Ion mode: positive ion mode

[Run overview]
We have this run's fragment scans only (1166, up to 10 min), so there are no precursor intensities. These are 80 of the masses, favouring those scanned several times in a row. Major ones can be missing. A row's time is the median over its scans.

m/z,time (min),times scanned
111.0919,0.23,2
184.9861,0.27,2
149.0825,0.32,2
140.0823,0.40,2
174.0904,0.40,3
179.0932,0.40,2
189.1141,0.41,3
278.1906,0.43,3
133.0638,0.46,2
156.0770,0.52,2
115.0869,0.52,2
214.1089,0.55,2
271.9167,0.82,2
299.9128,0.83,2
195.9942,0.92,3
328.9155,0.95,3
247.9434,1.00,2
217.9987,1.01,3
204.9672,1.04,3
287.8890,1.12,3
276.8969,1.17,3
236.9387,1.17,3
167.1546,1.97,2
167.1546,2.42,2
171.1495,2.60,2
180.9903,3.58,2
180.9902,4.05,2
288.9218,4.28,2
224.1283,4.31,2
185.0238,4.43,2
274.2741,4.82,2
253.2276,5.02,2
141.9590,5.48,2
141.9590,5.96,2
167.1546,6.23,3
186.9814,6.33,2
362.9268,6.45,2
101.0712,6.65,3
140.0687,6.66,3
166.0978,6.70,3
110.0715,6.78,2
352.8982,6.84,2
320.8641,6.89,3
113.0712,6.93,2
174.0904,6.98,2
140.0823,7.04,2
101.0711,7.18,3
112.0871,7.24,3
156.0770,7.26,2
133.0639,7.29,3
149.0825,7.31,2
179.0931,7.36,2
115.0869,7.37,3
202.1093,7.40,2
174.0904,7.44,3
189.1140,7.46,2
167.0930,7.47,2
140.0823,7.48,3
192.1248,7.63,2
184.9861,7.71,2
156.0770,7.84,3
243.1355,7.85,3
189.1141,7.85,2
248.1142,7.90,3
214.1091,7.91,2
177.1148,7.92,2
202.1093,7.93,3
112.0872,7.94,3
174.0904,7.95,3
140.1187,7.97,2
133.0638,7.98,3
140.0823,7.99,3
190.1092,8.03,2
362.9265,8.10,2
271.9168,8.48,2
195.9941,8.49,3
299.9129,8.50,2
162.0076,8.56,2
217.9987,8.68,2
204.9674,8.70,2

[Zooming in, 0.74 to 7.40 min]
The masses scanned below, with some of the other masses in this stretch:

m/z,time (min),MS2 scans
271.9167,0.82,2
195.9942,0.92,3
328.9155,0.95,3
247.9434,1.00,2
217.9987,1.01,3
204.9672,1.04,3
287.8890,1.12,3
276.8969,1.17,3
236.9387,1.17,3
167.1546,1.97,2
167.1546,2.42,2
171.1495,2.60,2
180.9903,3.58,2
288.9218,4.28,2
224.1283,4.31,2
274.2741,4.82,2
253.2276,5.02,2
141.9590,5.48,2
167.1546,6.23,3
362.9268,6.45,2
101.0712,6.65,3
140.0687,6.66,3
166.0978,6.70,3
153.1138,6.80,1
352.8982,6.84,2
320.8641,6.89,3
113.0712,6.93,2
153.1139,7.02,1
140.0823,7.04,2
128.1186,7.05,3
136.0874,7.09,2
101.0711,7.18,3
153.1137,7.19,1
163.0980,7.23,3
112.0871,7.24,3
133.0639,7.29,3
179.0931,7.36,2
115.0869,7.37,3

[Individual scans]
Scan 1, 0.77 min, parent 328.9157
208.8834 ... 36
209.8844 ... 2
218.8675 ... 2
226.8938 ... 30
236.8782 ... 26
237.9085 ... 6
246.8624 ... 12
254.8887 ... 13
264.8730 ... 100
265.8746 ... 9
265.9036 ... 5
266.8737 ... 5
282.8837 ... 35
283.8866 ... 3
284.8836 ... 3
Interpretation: Reads as inorganic or metal-containing ion. Confidence 0.80.

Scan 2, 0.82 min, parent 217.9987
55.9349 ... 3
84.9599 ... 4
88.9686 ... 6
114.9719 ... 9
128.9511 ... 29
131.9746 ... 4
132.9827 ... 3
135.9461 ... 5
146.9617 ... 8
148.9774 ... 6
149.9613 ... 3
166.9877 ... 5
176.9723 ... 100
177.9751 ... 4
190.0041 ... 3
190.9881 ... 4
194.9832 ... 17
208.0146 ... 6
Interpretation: Reads as inorganic or metal-containing ion. Confidence 0.80.

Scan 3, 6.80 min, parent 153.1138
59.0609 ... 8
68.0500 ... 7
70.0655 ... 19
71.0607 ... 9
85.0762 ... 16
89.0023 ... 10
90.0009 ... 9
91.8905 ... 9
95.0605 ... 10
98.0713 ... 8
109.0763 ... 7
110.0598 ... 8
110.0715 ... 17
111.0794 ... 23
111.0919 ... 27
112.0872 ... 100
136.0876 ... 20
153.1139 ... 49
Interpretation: Ion formula C7H13N4+; adduct and structure open. Confidence 1.00.
Assigned peaks: m/z 153.1139 precursor | m/z 136.0876 C7H10N3+ loss of NH3 | m/z 112.0872 C5H10N3+ loss of C2H3N | m/z 111.0919 C6H11N2+ loss of CH2N2 | m/z 110.0715 C5H8N3+ loss of C2H5N | m/z 109.0763 C6H9N2+ loss of CH4N2 | m/z 98.0713 C4H8N3+ loss of C3H5N | m/z 95.0605 C5H7N2+ loss of C2H6N2 | m/z 85.0762 C4H9N2+ loss of C3H4N2 | m/z 71.0607 C3H7N2+ loss of C4H6N2 | m/z 70.0655 C4H8N+ loss of C3H5N3 | m/z 68.0500 C4H6N+ loss of C3H7N3 | m/z 59.0609 C2H7N2+ loss of C5H6N2

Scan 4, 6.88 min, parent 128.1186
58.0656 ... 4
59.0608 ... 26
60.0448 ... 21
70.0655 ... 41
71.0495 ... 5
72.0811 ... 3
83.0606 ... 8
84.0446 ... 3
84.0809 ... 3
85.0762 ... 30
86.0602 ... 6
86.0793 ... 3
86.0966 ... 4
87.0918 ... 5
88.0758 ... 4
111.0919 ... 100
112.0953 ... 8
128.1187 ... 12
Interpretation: Ion formula C6H14N3+; adduct and structure open. Confidence 1.00.
Assigned peaks: m/z 128.1187 precursor | m/z 111.0919 C6H11N2+ loss of NH3 | m/z 87.0918 C4H11N2+ loss of C2H3N | m/z 85.0762 C4H9N2+ loss of C2H5N | m/z 83.0606 C4H7N2+ loss of C2H7N | m/z 70.0655 C4H8N+ loss of C2H6N2 | m/z 59.0608 C2H7N2+ loss of C4H7N
Structure candidates for C6H13N3 [M+H]+, most likely first: 2-(2-methyl-4,5-dihydroimidazol-1-yl)ethanamine, CC1=NCCN1CCN 10% | other 90%

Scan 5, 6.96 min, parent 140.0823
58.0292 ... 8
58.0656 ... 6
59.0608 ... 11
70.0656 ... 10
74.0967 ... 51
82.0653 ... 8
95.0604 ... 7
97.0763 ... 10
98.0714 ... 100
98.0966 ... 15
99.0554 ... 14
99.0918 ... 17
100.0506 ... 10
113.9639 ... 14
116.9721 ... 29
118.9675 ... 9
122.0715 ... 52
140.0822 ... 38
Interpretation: Ion C6H10N3O+, likely [M+H]+ of C6H9N3O; structure open. Confidence 0.91.
Assigned peaks: m/z 140.0822 precursor | m/z 122.0715 C6H8N3+ loss of H2O | m/z 100.0506 C3H6N3O+ loss of C3H4 | m/z 99.0554 C4H7N2O+ loss of C2H3N | m/z 98.0714 C4H8N3+ loss of C2H2O | m/z 97.0763 C5H9N2+ loss of HNCO | m/z 95.0604 C5H7N2+ loss of CH3NO | m/z 82.0653 C5H8N+ loss of CH2N2O | m/z 70.0656 C4H8N+ loss of C2H2N2O | m/z 59.0608 C2H7N2+ loss of C4H3NO | m/z 58.0656 C3H8N+ loss of C3H2N2O | m/z 58.0292 C2H4NO+ loss of C4H6N2

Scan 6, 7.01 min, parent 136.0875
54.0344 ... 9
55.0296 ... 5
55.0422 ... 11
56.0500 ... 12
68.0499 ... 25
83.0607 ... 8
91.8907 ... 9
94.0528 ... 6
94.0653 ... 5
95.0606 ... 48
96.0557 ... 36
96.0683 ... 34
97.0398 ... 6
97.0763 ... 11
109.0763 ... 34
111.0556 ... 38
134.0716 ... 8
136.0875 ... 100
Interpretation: Ion formula C7H10N3+; adduct and structure open. Confidence 0.94.
Assigned peaks: m/z 136.0875 precursor | m/z 109.0763 C6H9N2+ loss of HCN | m/z 97.0763 C5H9N2+ loss of C2HN | m/z 96.0557 C4H6N3+ loss of C3H4 | m/z 95.0606 C5H7N2+ loss of C2H3N | m/z 94.0653 C6H8N+ loss of CH2N2 | m/z 94.0528 C5H6N2+• | m/z 83.0607 C4H7N2+ loss of C3H3N | m/z 68.0499 C4H6N+ loss of C3H4N2 | m/z 56.0500 C3H6N+ loss of C4H4N2 | m/z 55.0296 C2H3N2+ loss of C5H7N | m/z 54.0344 C3H4N+ loss of C4H6N2

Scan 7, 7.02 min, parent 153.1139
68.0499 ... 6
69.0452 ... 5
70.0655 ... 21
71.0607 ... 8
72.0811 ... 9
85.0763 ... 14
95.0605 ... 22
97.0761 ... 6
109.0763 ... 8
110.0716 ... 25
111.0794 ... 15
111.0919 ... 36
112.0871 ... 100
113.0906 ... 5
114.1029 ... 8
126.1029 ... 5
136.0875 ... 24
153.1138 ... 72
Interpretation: Ion formula C7H13N4+; adduct and structure open. Confidence 1.00.
Assigned peaks: m/z 153.1138 precursor | m/z 136.0875 C7H10N3+ loss of NH3 | m/z 126.1029 C6H12N3+ loss of HCN | m/z 114.1029 C5H12N3+ loss of C2HN | m/z 112.0871 C5H10N3+ loss of C2H3N | m/z 111.0919 C6H11N2+ loss of CH2N2 | m/z 110.0716 C5H8N3+ loss of C2H5N | m/z 109.0763 C6H9N2+ loss of CH4N2 | m/z 97.0761 C5H9N2+ loss of C2H4N2 | m/z 95.0605 C5H7N2+ loss of C2H6N2 | m/z 85.0763 C4H9N2+ loss of C3H4N2 | m/z 72.0811 C4H10N+ loss of C3H3N3 | m/z 71.0607 C3H7N2+ loss of C4H6N2 | m/z 70.0655 C4H8N+ loss of C3H5N3 | m/z 69.0452 C3H5N2+ loss of C4H8N2 | m/z 68.0499 C4H6N+ loss of C3H7N3

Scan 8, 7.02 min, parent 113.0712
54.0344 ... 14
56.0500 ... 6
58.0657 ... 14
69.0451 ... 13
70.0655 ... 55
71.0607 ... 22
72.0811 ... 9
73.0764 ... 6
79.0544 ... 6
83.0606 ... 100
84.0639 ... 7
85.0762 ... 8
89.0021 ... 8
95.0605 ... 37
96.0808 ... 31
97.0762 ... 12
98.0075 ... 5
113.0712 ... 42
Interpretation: Ion formula C5H9N2O+; adduct and structure open. Confidence 1.00.
Assigned peaks: m/z 113.0712 precursor | m/z 95.0605 C5H7N2+ loss of H2O | m/z 85.0762 C4H9N2+ loss of CO | m/z 83.0606 C4H7N2+ loss of CH2O | m/z 71.0607 C3H7N2+ loss of C2H2O | m/z 70.0655 C4H8N+ loss of HNCO | m/z 69.0451 C3H5N2+ loss of C2H4O | m/z 58.0657 C3H8N+ loss of C2HNO | m/z 56.0500 C3H6N+ loss of C2H3NO | m/z 54.0344 C3H4N+ loss of C2H5NO

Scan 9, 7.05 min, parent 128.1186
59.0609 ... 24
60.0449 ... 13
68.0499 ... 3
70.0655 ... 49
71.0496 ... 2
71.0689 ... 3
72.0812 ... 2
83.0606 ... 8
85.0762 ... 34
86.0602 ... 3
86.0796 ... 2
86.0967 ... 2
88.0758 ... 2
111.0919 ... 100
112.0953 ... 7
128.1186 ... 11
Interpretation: Ion formula C6H14N3+; adduct and structure open. Confidence 1.00.
Assigned peaks: m/z 128.1186 precursor | m/z 111.0919 C6H11N2+ loss of NH3 | m/z 85.0762 C4H9N2+ loss of C2H5N | m/z 83.0606 C4H7N2+ loss of C2H7N | m/z 70.0655 C4H8N+ loss of C2H6N2 | m/z 59.0609 C2H7N2+ loss of C4H7N
Structure candidates for C6H13N3 [M+H]+, most likely first: 2-(2-methyl-4,5-dihydroimidazol-1-yl)ethanamine, CC1=NCCN1CCN 10% | other 90%

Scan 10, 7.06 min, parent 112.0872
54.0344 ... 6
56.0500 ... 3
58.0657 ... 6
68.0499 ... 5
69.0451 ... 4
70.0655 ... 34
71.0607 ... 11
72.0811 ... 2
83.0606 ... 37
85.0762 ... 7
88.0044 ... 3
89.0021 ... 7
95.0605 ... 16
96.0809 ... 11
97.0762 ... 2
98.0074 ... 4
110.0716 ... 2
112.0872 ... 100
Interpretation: Ion C5H10N3+, likely [M+H]+ of C5H9N3; structure open. Confidence 0.94.
Assigned peaks: m/z 112.0872 precursor | m/z 95.0605 C5H7N2+ loss of NH3 | m/z 85.0762 C4H9N2+ loss of HCN | m/z 83.0606 C4H7N2+ loss of CH3N | m/z 72.0811 C4H10N+ loss of CN2 | m/z 71.0607 C3H7N2+ loss of C2H3N | m/z 70.0655 C4H8N+ loss of CH2N2 | m/z 69.0451 C3H5N2+ loss of C2H5N | m/z 68.0499 C4H6N+ loss of CH4N2 | m/z 58.0657 C3H8N+ loss of C2H2N2 | m/z 56.0500 C3H6N+ loss of C2H4N2 | m/z 54.0344 C3H4N+ loss of C2H6N2

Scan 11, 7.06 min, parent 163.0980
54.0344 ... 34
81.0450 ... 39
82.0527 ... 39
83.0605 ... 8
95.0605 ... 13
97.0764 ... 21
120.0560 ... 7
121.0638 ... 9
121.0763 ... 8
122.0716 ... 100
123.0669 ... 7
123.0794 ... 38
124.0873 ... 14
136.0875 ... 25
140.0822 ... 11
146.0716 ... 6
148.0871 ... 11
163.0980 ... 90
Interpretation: Ion formula C8H11N4+; adduct and structure open. Confidence 1.00.
Assigned peaks: m/z 163.0980 precursor | m/z 146.0716 C8H8N3+ loss of NH3 | m/z 136.0875 C7H10N3+ loss of HCN | m/z 124.0873 C6H10N3+ loss of C2HN | m/z 123.0794 C6H9N3+• | m/z 123.0669 C5H7N4+ loss of C3H4 | m/z 122.0716 C6H8N3+ loss of C2H3N | m/z 121.0763 C7H9N2+ loss of CH2N2 | m/z 120.0560 C6H6N3+ loss of C2H5N | m/z 97.0764 C5H9N2+ loss of C3H2N2 | m/z 95.0605 C5H7N2+ loss of C3H4N2 | m/z 83.0605 C4H7N2+ loss of C4H4N2 | m/z 81.0450 C4H5N2+ loss of C4H6N2 | m/z 54.0344 C3H4N+

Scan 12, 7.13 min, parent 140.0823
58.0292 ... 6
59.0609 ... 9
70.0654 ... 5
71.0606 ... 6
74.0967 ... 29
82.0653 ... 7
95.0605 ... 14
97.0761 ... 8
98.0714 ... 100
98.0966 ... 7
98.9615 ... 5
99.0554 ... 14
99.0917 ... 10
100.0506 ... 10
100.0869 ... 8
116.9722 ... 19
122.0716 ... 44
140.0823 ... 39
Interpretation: Ion C6H10N3O+, likely [M+H]+ of C6H9N3O; structure open. Confidence 0.91.
Assigned peaks: m/z 140.0823 precursor | m/z 122.0716 C6H8N3+ loss of H2O | m/z 100.0506 C3H6N3O+ loss of C3H4 | m/z 99.0554 C4H7N2O+ loss of C2H3N | m/z 98.0714 C4H8N3+ loss of C2H2O | m/z 97.0761 C5H9N2+ loss of HNCO | m/z 95.0605 C5H7N2+ loss of CH3NO | m/z 82.0653 C5H8N+ loss of CH2N2O | m/z 71.0606 C3H7N2+ loss of C3H3NO | m/z 70.0654 C4H8N+ loss of C2H2N2O | m/z 59.0609 C2H7N2+ loss of C4H3NO | m/z 58.0292 C2H4NO+ loss of C4H6N2

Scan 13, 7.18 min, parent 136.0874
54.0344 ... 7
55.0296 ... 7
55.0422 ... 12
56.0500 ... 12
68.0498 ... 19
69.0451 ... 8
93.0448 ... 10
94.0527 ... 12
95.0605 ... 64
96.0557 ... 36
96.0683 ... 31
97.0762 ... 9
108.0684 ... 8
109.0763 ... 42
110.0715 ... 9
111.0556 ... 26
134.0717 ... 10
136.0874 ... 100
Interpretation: Ion formula C7H10N3+; adduct and structure open. Confidence 0.94.
Assigned peaks: m/z 136.0874 precursor | m/z 110.0715 C5H8N3+ loss of C2H2 | m/z 109.0763 C6H9N2+ loss of HCN | m/z 108.0684 C6H8N2+• | m/z 97.0762 C5H9N2+ loss of C2HN | m/z 96.0557 C4H6N3+ loss of C3H4 | m/z 95.0605 C5H7N2+ loss of C2H3N | m/z 94.0527 C5H6N2+• | m/z 93.0448 C5H5N2+ loss of C2H5N | m/z 69.0451 C3H5N2+ loss of C4H5N | m/z 68.0498 C4H6N+ loss of C3H4N2 | m/z 56.0500 C3H6N+ loss of C4H4N2 | m/z 55.0296 C2H3N2+ loss of C5H7N | m/z 54.0344 C3H4N+ loss of C4H6N2

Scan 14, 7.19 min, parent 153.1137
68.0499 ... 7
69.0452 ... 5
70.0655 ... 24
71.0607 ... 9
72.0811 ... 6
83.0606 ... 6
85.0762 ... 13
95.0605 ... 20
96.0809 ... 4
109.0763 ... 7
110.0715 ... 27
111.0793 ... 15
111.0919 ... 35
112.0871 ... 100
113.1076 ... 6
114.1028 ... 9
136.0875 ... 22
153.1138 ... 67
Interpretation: Ion formula C7H13N4+; adduct and structure open. Confidence 0.98.
Assigned peaks: m/z 153.1138 precursor | m/z 136.0875 C7H10N3+ loss of NH3 | m/z 114.1028 C5H12N3+ loss of C2HN | m/z 113.1076 C6H13N2+ loss of CN2 | m/z 112.0871 C5H10N3+ loss of C2H3N | m/z 111.0919 C6H11N2+ loss of CH2N2 | m/z 110.0715 C5H8N3+ loss of C2H5N | m/z 109.0763 C6H9N2+ loss of CH4N2 | m/z 96.0809 C6H10N+ loss of CH3N3 | m/z 95.0605 C5H7N2+ loss of C2H6N2 | m/z 85.0762 C4H9N2+ loss of C3H4N2 | m/z 83.0606 C4H7N2+ loss of C3H6N2 | m/z 72.0811 C4H10N+ loss of C3H3N3 | m/z 71.0607 C3H7N2+ loss of C4H6N2 | m/z 70.0655 C4H8N+ loss of C3H5N3 | m/z 69.0452 C3H5N2+ loss of C4H8N2 | m/z 68.0499 C4H6N+ loss of C3H7N3

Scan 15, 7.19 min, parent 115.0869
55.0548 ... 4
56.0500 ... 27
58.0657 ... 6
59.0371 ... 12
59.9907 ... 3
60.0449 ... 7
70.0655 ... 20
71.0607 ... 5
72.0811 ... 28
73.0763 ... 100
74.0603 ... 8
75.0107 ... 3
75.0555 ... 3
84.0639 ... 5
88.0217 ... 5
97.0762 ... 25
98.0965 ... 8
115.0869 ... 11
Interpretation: Ion C5H11N2O+, likely [M+H]+ of C5H10N2O; structure open. Confidence 0.98.
Assigned peaks: m/z 115.0869 precursor | m/z 97.0762 C5H9N2+ loss of H2O | m/z 74.0603 C3H8NO+ loss of C2H3N | m/z 73.0763 C3H9N2+ loss of C2H2O | m/z 72.0811 C4H10N+ loss of HNCO | m/z 71.0607 C3H7N2+ loss of C2H4O | m/z 70.0655 C4H8N+ loss of CH3NO | m/z 60.0449 C2H6NO+ loss of C3H5N | m/z 58.0657 C3H8N+ loss of C2H3NO | m/z 56.0500 C3H6N+ loss of C2H5NO | m/z 55.0548 C4H7+ loss of CH4N2O
Structure candidates for C5H10N2O [M+H]+, most likely first: N'-prop-1-en-2-ylacetohydrazide, C=C(C)NNC(C)=O 8% | N'-[(E)-prop-1-enyl]acetohydrazide, CC=CNNC(C)=O 6% | other 86%

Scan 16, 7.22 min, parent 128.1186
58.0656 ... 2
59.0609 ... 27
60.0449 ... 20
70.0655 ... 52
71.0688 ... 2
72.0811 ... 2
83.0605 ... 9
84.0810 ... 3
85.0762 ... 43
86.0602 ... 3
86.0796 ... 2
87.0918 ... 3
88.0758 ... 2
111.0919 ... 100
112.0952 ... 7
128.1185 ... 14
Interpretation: Ion formula C6H14N3+; adduct and structure open. Confidence 1.00.
Assigned peaks: m/z 128.1185 precursor | m/z 111.0919 C6H11N2+ loss of NH3 | m/z 85.0762 C4H9N2+ loss of C2H5N | m/z 83.0605 C4H7N2+ loss of C2H7N | m/z 70.0655 C4H8N+ loss of C2H6N2 | m/z 59.0609 C2H7N2+ loss of C4H7N
Structure candidates for C6H13N3 [M+H]+, most likely first: 2-(2-methyl-4,5-dihydroimidazol-1-yl)ethanamine, CC1=NCCN1CCN 10% | other 90%

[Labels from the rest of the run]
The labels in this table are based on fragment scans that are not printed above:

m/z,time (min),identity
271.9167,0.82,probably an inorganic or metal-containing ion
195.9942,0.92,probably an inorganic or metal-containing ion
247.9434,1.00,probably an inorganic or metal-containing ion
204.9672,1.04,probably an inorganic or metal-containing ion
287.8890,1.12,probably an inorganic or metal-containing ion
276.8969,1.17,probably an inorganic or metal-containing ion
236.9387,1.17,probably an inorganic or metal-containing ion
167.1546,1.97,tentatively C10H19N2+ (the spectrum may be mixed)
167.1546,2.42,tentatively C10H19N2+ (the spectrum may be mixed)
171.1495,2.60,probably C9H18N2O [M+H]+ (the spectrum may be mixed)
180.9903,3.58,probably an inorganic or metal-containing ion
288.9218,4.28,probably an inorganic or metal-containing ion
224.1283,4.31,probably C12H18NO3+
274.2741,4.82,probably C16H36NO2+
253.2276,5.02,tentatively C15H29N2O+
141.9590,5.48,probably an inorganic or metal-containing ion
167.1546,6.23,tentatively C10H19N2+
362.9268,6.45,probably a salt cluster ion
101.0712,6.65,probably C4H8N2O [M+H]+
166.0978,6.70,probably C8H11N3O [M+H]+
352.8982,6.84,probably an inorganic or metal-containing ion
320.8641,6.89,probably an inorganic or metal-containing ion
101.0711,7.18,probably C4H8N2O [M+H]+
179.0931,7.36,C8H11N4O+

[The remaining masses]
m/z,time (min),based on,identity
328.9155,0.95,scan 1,probably an inorganic or metal-containing ion
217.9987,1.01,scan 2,probably an inorganic or metal-containing ion
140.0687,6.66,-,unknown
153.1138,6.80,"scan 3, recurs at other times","C7H13N4+ (perhaps background, or a peak's tail)"
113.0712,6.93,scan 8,C5H9N2O+
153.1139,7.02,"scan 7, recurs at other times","C7H13N4+ (perhaps background, or a peak's tail)"
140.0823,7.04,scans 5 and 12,probably C6H9N3O [M+H]+
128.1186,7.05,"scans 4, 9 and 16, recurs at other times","C6H14N3+ (perhaps background, or a peak's tail)"
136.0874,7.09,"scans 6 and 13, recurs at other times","C7H10N3+ (perhaps background, or a peak's tail)"
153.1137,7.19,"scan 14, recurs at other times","C7H13N4+ (perhaps background, or a peak's tail)"
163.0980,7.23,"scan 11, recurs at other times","C8H11N4+ (perhaps background, or a peak's tail)"
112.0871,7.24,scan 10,probably C5H9N3 [M+H]+
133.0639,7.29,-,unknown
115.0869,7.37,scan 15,probably C5H10N2O [M+H]+